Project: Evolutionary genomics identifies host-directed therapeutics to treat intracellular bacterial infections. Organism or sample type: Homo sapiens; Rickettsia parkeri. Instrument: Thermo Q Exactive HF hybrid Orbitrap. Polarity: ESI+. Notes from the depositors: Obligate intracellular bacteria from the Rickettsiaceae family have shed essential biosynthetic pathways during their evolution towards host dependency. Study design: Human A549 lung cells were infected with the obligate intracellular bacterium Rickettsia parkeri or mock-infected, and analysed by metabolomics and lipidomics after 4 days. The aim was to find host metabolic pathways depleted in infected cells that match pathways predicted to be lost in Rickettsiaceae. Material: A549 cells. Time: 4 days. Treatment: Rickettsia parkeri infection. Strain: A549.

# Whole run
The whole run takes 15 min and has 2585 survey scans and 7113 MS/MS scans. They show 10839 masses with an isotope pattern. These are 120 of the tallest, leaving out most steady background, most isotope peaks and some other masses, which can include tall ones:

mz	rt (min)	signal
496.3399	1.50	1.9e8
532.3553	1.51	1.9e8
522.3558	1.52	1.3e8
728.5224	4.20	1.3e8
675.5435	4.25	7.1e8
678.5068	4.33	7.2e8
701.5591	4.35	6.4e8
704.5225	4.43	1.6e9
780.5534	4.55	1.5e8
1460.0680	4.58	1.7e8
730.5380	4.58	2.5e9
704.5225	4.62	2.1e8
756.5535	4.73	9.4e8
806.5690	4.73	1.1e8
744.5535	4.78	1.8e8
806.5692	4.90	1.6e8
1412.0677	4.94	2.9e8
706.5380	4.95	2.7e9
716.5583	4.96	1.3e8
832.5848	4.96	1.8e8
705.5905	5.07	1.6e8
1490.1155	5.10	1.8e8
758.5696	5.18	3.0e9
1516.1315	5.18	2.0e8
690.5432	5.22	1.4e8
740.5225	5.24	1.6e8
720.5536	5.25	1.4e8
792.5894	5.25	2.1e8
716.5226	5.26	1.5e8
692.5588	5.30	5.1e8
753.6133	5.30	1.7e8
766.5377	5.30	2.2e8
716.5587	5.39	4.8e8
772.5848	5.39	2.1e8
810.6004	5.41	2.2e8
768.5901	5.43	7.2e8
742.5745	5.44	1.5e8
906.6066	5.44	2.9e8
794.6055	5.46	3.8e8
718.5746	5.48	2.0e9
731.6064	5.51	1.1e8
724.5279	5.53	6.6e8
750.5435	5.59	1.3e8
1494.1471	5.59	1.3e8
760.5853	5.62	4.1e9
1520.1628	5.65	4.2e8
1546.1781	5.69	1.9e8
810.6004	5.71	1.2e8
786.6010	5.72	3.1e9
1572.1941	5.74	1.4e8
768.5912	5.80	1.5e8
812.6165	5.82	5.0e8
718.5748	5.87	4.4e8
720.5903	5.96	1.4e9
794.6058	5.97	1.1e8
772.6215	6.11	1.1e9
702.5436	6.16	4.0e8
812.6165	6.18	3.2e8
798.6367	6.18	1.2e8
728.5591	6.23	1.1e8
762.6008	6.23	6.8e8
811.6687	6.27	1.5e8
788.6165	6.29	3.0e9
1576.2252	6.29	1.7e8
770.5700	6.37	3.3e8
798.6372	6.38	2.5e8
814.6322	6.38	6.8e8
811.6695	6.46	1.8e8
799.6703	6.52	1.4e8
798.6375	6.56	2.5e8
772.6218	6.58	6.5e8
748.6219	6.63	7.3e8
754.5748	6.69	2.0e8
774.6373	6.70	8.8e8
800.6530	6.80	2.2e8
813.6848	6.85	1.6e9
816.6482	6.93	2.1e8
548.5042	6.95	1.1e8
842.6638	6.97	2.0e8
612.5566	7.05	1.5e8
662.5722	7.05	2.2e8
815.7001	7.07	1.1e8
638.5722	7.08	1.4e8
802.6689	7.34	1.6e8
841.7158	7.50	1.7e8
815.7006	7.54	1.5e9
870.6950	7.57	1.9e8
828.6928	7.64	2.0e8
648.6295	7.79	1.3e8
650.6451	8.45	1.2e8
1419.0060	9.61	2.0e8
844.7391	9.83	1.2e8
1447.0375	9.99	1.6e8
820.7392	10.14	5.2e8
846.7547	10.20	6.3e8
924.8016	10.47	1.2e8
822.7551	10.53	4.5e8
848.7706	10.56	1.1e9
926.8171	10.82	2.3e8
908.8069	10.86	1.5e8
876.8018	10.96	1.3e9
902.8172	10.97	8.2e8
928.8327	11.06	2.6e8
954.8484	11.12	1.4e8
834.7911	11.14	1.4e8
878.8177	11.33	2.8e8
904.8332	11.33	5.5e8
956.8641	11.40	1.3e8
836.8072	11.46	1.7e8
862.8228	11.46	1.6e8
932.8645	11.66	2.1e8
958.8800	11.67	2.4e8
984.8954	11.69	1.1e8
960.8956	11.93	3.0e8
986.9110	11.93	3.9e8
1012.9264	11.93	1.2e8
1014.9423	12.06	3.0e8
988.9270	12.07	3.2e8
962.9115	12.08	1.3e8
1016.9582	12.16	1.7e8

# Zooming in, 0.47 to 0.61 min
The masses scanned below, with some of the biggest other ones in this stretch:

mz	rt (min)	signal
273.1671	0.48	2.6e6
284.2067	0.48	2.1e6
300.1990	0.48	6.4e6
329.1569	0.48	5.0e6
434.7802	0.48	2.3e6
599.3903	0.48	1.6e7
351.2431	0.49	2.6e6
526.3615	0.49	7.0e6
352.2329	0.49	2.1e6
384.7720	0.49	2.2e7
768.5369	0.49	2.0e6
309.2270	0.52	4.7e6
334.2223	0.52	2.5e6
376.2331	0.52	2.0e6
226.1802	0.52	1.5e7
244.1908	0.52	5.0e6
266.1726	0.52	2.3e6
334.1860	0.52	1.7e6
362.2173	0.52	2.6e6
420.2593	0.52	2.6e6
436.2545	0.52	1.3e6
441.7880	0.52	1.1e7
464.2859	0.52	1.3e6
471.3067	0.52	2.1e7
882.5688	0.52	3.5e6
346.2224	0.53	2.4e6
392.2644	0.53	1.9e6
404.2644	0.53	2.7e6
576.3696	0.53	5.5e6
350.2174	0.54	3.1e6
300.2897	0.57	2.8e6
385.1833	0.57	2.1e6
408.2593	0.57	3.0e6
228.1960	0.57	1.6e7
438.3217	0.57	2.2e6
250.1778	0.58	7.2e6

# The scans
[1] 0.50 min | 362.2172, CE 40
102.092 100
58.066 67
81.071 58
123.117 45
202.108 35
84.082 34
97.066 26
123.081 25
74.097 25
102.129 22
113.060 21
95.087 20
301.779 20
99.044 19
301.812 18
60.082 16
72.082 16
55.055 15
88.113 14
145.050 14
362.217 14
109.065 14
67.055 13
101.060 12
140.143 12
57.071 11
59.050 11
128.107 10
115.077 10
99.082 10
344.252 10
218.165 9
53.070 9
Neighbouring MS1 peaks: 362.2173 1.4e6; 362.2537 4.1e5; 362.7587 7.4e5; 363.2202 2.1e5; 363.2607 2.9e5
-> Tentative composition C17H32NO7+.
Peaks: 55.055 C4H7+ | 57.071 C4H9+ | 59.050 C3H7O+ | 67.055 C5H7+ | 81.071 C6H9+ | 95.087 C7H11+ | 97.066 C6H9O+ | 99.044 C5H7O2+ | 99.082 C6H11O+ | 101.060 C5H9O2+ | 109.065 C7H9O+ | 113.060 C6H9O2+ | 115.077 C6H11O2+ | 123.081 C8H11O+ | 123.117 C9H15+ | 145.050 C6H9O4+ | 202.108 C9H16NO4+ loss of C8H16O3 | 362.217 C17H32NO7+ precursor

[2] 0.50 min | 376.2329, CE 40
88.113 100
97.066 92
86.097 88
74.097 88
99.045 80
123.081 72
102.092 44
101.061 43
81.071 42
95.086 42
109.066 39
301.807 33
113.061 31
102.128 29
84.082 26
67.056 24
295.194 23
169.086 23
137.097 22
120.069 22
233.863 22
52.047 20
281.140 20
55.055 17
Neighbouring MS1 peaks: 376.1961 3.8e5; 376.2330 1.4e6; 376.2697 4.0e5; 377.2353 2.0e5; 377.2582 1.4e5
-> Ion formula C18H34NO7+; adduct and structure open.
Peaks: 55.055 C4H7+ | 81.071 C6H9+ | 95.086 C7H11+ | 97.066 C6H9O+ | 99.045 C5H7O2+ | 101.061 C5H9O2+ | 109.066 C7H9O+ | 113.061 C6H9O2+ | 123.081 C8H11O+ | 137.097 C9H13O+ | 169.086 C9H13O3+ | 281.140 C15H21O5+

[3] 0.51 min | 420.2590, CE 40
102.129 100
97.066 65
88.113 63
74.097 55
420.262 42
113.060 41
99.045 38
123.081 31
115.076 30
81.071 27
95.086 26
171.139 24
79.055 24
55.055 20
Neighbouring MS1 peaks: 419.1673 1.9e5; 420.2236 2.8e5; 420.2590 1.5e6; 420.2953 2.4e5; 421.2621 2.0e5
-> Tentative composition C20H38NO8+.
Peaks: 55.055 C4H7+ | 79.055 C6H7+ | 81.071 C6H9+ | 95.086 C7H11+ | 97.066 C6H9O+ | 99.045 C5H7O2+ | 113.060 C6H9O2+ | 115.076 C6H11O2+ | 123.081 C8H11O+ | 171.139 C10H19O2+ | 420.262 C20H38NO8+ precursor

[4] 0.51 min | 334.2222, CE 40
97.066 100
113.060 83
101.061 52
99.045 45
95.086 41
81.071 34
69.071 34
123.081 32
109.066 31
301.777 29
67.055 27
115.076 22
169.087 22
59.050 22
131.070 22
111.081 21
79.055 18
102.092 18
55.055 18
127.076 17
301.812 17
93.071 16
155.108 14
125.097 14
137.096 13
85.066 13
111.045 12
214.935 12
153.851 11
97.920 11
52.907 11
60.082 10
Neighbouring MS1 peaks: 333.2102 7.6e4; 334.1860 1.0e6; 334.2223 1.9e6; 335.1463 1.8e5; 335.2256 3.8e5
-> C16H32NO6+; most likely C16H28O6 as [M+NH4]+. No structure assigned.
Peaks: 55.055 C4H7+ | 59.050 C3H7O+ | 67.055 C5H7+ | 69.071 C5H9+ | 79.055 C6H7+ | 81.071 C6H9+ | 85.066 C5H9O+ | 93.071 C7H9+ | 95.086 C7H11+ | 97.066 C6H9O+ | 99.045 C5H7O2+ | 101.061 C5H9O2+ | 109.066 C7H9O+ | 111.045 C6H7O2+ | 111.081 C7H11O+ | 113.060 C6H9O2+ | 115.076 C6H11O2+ | 123.081 C8H11O+ | 125.097 C8H13O+ | 127.076 C7H11O2+ | 131.070 C6H11O3+ | 137.096 C9H13O+ | 155.108 C9H15O2+ loss of C7H17NO4 | 169.087 C9H13O3+

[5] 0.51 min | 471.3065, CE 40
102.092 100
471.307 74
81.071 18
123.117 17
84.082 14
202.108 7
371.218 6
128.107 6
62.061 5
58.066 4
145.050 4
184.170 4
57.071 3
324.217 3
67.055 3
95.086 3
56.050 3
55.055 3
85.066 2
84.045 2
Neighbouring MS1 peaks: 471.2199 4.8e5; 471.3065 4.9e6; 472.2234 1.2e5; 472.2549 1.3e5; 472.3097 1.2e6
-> C24H43N2O7+; most likely C24H42N2O7 as [M+H]+. No structure assigned.
Peaks: 58.066 C3H8N+ | 62.061 C2H8NO+ | 81.071 C6H9+ | 84.082 C5H10N+ | 102.092 C5H12NO+ | 123.117 C9H15+ | 128.107 C7H14NO+ | 202.108 C9H16NO4+ | 471.307 C24H43N2O7+ precursor

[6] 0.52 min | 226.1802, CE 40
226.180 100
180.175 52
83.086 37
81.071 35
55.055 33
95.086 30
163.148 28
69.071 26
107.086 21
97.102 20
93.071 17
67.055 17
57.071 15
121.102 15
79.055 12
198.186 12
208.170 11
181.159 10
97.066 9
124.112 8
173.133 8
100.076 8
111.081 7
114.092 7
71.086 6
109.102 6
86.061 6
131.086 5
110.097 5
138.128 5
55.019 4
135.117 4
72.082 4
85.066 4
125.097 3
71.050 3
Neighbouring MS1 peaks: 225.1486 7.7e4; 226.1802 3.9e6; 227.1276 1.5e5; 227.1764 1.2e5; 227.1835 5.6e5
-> Ion formula C13H24NO2+; adduct and structure open.
Peaks: 55.019 C3H3O+ loss of C10H21NO | 55.055 C4H7+ loss of C9H17NO2 | 57.071 C4H9+ loss of C9H15NO2 | 67.055 C5H7+ loss of C8H17NO2 | 69.071 C5H9+ loss of C8H15NO2 | 71.050 C4H7O+ loss of C9H17NO | 71.086 C5H11+ loss of C8H13NO2 | 72.082 C4H10N+ loss of C9H14O2 | 79.055 C6H7+ loss of C7H17NO2 | 81.071 C6H9+ loss of C7H15NO2 | 83.086 C6H11+ loss of C7H13NO2 | 85.066 C5H9O+ loss of C8H15NO | 86.061 C4H8NO+ loss of C9H16O | 93.071 C7H9+ loss of C6H15NO2 | 95.086 C7H11+ loss of C6H13NO2 | 97.066 C6H9O+ loss of C7H15NO | 97.102 C7H13+ loss of C6H11NO2 | 100.076 C5H10NO+ loss of C8H14O | 107.086 C8H11+ loss of C5H13NO2 | 109.102 C8H13+ loss of C5H11NO2 | 110.097 C7H12N+ loss of C6H12O2 | 111.081 C7H11O+ loss of C6H13NO | 114.092 C6H12NO+ loss of C7H12O | 121.102 C9H13+ loss of C4H11NO2 | 124.112 C8H14N+ loss of C5H10O2 | 125.097 C8H13O+ loss of C5H11NO | 131.086 C10H11+ | 135.117 C10H15+ loss of C3H9NO2 | 138.128 C9H16N+ loss of C4H8O2 | 163.148 C12H19+ loss of CH5NO2 | 173.133 C13H17+ loss of 2 H2O + NH3 | 180.175 C12H22N+ loss of CH2O2 | 198.186 C12H24NO+ loss of CO | 226.180 C13H24NO2+ precursor

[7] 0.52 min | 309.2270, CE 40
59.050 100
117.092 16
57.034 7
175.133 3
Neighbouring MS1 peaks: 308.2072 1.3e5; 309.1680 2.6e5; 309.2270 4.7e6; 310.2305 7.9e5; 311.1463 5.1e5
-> C15H33O6+; most likely C15H32O6 as [M+H]+. No structure assigned.
Peaks: 57.034 C3H5O+ | 59.050 C3H7O+ | 117.092 C6H13O2+ loss of C9H20O4
Possible structures for C15H32O6 [M+H]+ (probability): 0.28 PPG (5), CC(O)COC(C)COC(C)COC(C)COC(C)CO | 0.08 CC(O)COCC(C)OC(C)COCC(C)OC(C)CO | 0.04 CC(O)COC(C)COCC(C)OCC(C)OCC(C)O | 0.03 OCCCOCCCOCCCOCCCOCCCO | 0.57 not listed

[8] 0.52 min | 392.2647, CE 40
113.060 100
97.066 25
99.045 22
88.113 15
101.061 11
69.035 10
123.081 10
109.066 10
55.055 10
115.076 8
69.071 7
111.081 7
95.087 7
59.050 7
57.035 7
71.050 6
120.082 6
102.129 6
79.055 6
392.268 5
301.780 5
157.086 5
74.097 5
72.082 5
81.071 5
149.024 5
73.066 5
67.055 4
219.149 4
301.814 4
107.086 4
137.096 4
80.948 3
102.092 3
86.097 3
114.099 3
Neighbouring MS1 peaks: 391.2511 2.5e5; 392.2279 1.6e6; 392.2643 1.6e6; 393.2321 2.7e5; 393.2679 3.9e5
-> Ion formula C19H38NO7+; adduct and structure open.
Peaks: 55.055 C4H7+ | 57.035 C3H5O+ | 59.050 C3H7O+ | 67.055 C5H7+ | 69.035 C4H5O+ | 69.071 C5H9+ | 71.050 C4H7O+ | 73.066 C4H9O+ | 79.055 C6H7+ | 81.071 C6H9+ | 95.087 C7H11+ | 97.066 C6H9O+ | 99.045 C5H7O2+ | 101.061 C5H9O2+ | 109.066 C7H9O+ | 111.081 C7H11O+ | 113.060 C6H9O2+ | 115.076 C6H11O2+ | 123.081 C8H11O+ | 149.024 C8H5O3+ | 157.086 C8H13O3+ | 392.268 C19H38NO7+ precursor
Possible structures for C19H34O7 [M+NH4]+ (probability): 0.07 C=C(C)C(=O)OCCOCCOCCOCCOC(=O)CCCCCC | 0.04 C#CCOCCOCCOCCOCCOCCCC(=O)OC(C)(C)C | 0.89 not listed

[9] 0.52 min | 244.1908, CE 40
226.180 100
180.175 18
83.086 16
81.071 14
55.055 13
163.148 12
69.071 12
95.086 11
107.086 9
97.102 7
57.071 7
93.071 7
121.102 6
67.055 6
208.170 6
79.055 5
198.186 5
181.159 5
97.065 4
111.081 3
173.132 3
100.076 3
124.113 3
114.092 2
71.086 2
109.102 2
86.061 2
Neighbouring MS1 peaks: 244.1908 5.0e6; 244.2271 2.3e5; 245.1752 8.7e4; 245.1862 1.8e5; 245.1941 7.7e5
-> C13H26NO3+; most likely C13H25NO3 as [M+H]+. No structure assigned.

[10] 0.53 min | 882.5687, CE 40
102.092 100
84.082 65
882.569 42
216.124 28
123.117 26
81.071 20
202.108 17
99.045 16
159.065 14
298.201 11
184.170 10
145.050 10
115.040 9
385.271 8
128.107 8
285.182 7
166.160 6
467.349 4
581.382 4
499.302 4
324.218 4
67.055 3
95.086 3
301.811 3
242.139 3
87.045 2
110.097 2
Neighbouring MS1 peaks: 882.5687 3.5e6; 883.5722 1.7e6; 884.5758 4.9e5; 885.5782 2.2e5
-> Low-mass fragments fit 166.160 C11H20N+, 128.107 C7H14NO+, 123.117 C9H15+, 115.040 C5H7O3+, 102.092 C5H12NO+, 99.045 C5H7O2+, 84.082 C5H10N+, 81.071 C6H9+.

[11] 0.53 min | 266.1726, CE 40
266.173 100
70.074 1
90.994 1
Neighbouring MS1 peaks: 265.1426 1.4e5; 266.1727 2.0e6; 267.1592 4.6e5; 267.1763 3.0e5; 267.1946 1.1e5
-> Comes out with scan 9, and the two masses fit one molecule, C13H25NO3, as [M+H]+ there and [M+Na]+ here. That would make the ion C13H25NNaO3+.

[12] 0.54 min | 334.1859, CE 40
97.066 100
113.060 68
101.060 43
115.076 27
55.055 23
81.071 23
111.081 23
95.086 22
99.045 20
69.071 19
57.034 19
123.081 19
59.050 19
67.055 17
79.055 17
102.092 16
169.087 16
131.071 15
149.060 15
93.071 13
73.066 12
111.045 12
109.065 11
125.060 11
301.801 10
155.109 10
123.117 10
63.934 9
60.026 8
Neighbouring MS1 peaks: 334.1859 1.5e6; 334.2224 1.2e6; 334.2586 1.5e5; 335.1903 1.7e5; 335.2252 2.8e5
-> C15H28NO7+; most likely C15H24O7 as [M+NH4]+. No structure assigned.
Peaks: 55.055 C4H7+ | 57.034 C3H5O+ | 59.050 C3H7O+ | 67.055 C5H7+ | 69.071 C5H9+ | 73.066 C4H9O+ | 79.055 C6H7+ | 81.071 C6H9+ | 93.071 C7H9+ | 95.086 C7H11+ | 97.066 C6H9O+ | 99.045 C5H7O2+ | 101.060 C5H9O2+ | 109.065 C7H9O+ | 111.045 C6H7O2+ | 111.081 C7H11O+ | 113.060 C6H9O2+ | 115.076 C6H11O2+ | 123.081 C8H11O+ | 123.117 C9H15+ | 125.060 C7H9O2+ | 131.071 C6H11O3+ | 149.060 C9H9O2+ | 169.087 C9H13O3+ loss of C6H15NO4
Possible structures for C15H24O7 [M+NH4]+ (probability): 0.11 CC1(C)OCC(C2OC(C)(C)OC2C2OC(C)(C)OC2=O)O1 | 0.89 not listed

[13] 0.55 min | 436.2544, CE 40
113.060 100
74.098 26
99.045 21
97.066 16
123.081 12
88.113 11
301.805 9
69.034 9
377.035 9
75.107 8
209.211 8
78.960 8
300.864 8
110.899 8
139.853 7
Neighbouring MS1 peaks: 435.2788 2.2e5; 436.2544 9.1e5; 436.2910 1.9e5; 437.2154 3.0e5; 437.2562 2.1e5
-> Tentative composition C20H38NO9+. Another ion of the same compound would help confirm this.
Peaks: 69.034 C4H5O+ | 74.098 C4H12N+ | 88.113 C5H14N+ | 97.066 C6H9O+ | 99.045 C5H7O2+ | 113.060 C6H9O2+ | 123.081 C8H11O+

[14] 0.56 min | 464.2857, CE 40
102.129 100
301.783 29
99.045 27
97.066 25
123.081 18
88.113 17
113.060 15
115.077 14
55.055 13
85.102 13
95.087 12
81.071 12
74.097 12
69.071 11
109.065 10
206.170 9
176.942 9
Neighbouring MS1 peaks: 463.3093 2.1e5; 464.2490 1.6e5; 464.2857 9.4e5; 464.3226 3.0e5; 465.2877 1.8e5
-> Tentative composition C22H42NO9+. Another ion of the same compound would help confirm this.
Peaks: 55.055 C4H7+ | 69.071 C5H9+ | 74.097 C4H12N+ | 81.071 C6H9+ | 85.102 C6H13+ | 88.113 C5H14N+ | 95.087 C7H11+ | 97.066 C6H9O+ | 99.045 C5H7O2+ | 102.129 C6H16N+ | 109.065 C7H9O+ | 113.060 C6H9O2+ | 115.077 C6H11O2+ | 123.081 C8H11O+

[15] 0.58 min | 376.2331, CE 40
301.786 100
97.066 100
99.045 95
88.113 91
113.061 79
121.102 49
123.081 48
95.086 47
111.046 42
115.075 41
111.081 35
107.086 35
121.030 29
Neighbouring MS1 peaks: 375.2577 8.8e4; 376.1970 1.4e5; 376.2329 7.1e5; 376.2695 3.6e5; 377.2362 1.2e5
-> Ion formula C18H34NO7+; adduct and structure open. A better scan would help confirm this.
Peaks: 95.086 C7H11+ | 97.066 C6H9O+ | 99.045 C5H7O2+ | 107.086 C8H11+ | 111.046 C6H7O2+ | 111.081 C7H11O+ | 113.061 C6H9O2+ | 115.075 C6H11O2+ | 121.030 C7H5O2+ | 121.102 C9H13+ | 123.081 C8H11O+

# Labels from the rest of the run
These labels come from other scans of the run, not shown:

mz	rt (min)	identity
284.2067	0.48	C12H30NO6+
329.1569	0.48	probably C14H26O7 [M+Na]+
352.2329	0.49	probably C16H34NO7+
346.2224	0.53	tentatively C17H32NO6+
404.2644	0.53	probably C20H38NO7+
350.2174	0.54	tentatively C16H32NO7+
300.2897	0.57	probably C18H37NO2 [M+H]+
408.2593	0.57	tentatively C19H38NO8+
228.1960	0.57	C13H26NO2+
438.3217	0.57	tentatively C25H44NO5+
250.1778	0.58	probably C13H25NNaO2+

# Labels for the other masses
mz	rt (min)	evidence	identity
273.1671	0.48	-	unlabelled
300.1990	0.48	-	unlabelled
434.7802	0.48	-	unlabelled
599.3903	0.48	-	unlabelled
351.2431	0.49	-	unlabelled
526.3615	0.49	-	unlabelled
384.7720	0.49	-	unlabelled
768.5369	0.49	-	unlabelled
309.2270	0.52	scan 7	probably C15H32O6 [M+H]+
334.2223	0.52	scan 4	probably C16H28O6 [M+NH4]+
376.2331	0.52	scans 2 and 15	C18H34NO7+
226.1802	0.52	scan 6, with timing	probably [M+H-H2O]+ of the molecule that gives 244.1908 (C13H25NO3)
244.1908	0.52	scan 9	probably C13H25NO3 [M+H]+
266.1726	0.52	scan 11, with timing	probably [M+Na]+ of the molecule that gives 244.1908 (C13H25NO3)
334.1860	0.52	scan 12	probably C15H24O7 [M+NH4]+
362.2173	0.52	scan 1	tentatively C17H32NO7+
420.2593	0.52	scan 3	tentatively C20H38NO8+
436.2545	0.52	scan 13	tentatively C20H38NO9+
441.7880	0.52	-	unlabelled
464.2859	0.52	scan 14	tentatively C22H42NO9+
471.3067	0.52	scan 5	probably C24H42N2O7 [M+H]+
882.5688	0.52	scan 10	unlabelled
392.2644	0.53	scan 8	C19H38NO7+
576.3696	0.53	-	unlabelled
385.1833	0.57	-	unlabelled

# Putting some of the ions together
- At 0.52 min, 3 masses probably come from one molecule, C13H25NO3: 244.1908 [M+H]+, 266.1726 [M+Na]+ and 226.1802 [M+H-H2O]+.